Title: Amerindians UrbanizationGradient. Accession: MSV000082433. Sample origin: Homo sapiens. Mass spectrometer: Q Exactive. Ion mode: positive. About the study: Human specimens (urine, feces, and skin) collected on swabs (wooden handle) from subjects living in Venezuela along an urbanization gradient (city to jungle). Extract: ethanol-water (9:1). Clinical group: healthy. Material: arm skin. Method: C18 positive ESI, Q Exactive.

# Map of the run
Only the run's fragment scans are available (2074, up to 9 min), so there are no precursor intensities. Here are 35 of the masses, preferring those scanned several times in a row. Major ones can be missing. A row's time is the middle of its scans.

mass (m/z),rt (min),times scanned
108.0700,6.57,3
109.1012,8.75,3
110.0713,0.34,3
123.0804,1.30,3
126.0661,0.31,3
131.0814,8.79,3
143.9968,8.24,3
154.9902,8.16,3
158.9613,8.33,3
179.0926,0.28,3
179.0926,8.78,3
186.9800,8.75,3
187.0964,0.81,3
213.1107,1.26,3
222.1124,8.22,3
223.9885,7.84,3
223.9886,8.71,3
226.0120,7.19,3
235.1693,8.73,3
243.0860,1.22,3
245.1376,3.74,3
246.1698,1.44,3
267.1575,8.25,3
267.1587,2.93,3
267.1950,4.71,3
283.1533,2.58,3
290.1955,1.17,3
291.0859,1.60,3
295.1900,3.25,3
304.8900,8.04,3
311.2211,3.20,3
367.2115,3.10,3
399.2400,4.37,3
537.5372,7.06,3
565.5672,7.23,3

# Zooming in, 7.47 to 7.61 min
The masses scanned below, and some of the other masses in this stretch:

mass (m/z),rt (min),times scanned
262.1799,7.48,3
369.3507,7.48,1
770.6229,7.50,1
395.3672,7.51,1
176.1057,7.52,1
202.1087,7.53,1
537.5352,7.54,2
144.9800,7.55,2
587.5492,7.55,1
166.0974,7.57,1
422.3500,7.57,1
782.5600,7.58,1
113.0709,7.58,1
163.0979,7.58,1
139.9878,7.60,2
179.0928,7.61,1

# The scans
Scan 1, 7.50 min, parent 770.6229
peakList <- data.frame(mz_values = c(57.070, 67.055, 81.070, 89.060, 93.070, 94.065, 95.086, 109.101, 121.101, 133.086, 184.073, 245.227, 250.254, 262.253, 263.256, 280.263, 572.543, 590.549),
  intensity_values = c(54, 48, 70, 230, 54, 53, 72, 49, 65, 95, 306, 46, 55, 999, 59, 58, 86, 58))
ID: Small ions: 95.086 C7H11+, 94.065 C6H8N+, 93.070 C7H9+, 89.060 C4H9O2+, 81.070 C6H9+, 57.070 C4H9+. Often a marker: 89.060 (polyethylene glycol unit); isomers are possible.

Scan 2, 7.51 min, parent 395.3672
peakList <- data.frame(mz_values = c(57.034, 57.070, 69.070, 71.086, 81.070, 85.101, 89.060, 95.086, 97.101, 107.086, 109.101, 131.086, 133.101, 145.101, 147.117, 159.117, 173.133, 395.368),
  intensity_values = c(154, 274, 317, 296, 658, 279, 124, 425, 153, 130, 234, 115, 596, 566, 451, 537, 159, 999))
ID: Likely formula C29H50O2 ([M+H-2H2O]+, ion C29H47+). (p = 0.84). Likely class: Steroids and steroid derivatives.
Peak assignments: 57.070: C4H9+ | 69.070: C5H9+ | 71.086: C5H11+ | 81.070: C6H9+ | 85.101: C6H13+ | 95.086: C7H11+ | 97.101: C7H13+ | 107.086: C8H11+ | 109.101: C8H13+ | 131.086: C10H11+ | 145.101: C11H13+ | 147.117: C11H15+ | 159.117: C12H15+ | 173.133: C13H17+ | 395.368: precursor

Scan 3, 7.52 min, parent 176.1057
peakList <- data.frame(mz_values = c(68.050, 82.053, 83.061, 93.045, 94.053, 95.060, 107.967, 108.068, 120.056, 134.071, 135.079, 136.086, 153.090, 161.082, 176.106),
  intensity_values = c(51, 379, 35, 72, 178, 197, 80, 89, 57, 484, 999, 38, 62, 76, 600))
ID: Small ions: 68.050 C4H6N+.

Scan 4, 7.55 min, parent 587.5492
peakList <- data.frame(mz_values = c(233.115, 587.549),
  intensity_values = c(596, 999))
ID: Best ion formula, uncertain: C36H72N2NaO2+. This ion alone may not settle the call.

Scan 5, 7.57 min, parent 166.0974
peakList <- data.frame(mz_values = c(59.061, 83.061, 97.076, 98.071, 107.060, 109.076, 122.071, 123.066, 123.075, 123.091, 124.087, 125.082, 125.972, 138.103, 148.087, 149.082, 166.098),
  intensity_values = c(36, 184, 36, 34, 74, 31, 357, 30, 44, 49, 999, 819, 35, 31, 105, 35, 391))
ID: Likely formula C8H11N3O ([M+H]+, ion C8H12N3O+). (p = 0.87).
Peak assignments: 83.061: C4H7N2+ (C4H5NO lost) | 107.060: C6H7N2+ (C2H5NO lost) | 122.071: C6H8N3+ (C2H4O lost) | 124.087: C6H10N3+ (C2H2O lost) | 148.087: C8H10N3+ (H2O lost) | 166.098: precursor
Ranked candidates for C8H11N3O [M+H]+: N-[(2-methylpyrimidin-4-yl)methyl]acetamide, CC(=O)NCc1ccnc(C)n1: 0.05 | CC(=O)Cc1cnc(C)nc1N (in silico): 0.05 | Cc1ncc(CCC=O)c(N)n1 (in silico): 0.03 | something else: 0.87

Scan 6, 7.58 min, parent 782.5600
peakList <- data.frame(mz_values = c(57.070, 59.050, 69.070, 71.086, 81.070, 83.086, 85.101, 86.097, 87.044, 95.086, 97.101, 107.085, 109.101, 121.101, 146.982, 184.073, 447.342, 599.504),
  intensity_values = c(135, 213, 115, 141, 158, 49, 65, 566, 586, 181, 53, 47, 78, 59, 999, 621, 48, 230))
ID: Small ions: 109.101 C8H13+, 97.101 C7H13+, 95.086 C7H11+, 87.044 C4H7O2+, 86.097 C5H12N+, 85.101 C6H13+, 81.070 C6H9+, 71.086 C5H11+, 69.070 C5H9+, 59.050 C3H7O+, 57.070 C4H9+.

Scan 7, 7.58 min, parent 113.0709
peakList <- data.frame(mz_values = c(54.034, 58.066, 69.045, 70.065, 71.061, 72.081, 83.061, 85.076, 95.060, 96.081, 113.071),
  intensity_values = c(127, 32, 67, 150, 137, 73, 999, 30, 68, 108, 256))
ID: Likely formula C5H8N2O ([M+H]+, ion C5H9N2O+). (p = 0.78).
Peak assignments: 54.034: C3H4N+ (C2H5NO lost) | 69.045: C3H5N2+ (C2H4O lost) | 70.065: C4H8N+ (HNCO lost) | 71.061: C3H7N2+ (C2H2O lost) | 83.061: C4H7N2+ (CH2O lost) | 95.060: C5H7N2+ (H2O lost) | 113.071: precursor

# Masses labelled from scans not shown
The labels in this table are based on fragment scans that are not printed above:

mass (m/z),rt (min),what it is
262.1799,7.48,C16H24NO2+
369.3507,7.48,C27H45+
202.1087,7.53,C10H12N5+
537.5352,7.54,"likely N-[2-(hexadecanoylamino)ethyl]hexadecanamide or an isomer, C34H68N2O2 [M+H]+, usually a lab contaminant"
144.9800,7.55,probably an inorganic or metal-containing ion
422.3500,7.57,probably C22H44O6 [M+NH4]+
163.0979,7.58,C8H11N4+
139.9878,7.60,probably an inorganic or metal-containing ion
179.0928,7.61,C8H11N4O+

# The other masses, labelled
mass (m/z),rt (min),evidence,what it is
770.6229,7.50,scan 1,not assigned
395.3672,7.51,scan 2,probably C29H50O2 [M+H-2H2O]+
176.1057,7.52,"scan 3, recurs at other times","not assigned (perhaps background, or a peak's tail)"
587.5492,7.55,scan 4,tentatively C36H72N2NaO2+
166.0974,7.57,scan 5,probably C8H11N3O [M+H]+
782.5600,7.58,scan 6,not assigned
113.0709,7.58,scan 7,probably C5H8N2O [M+H]+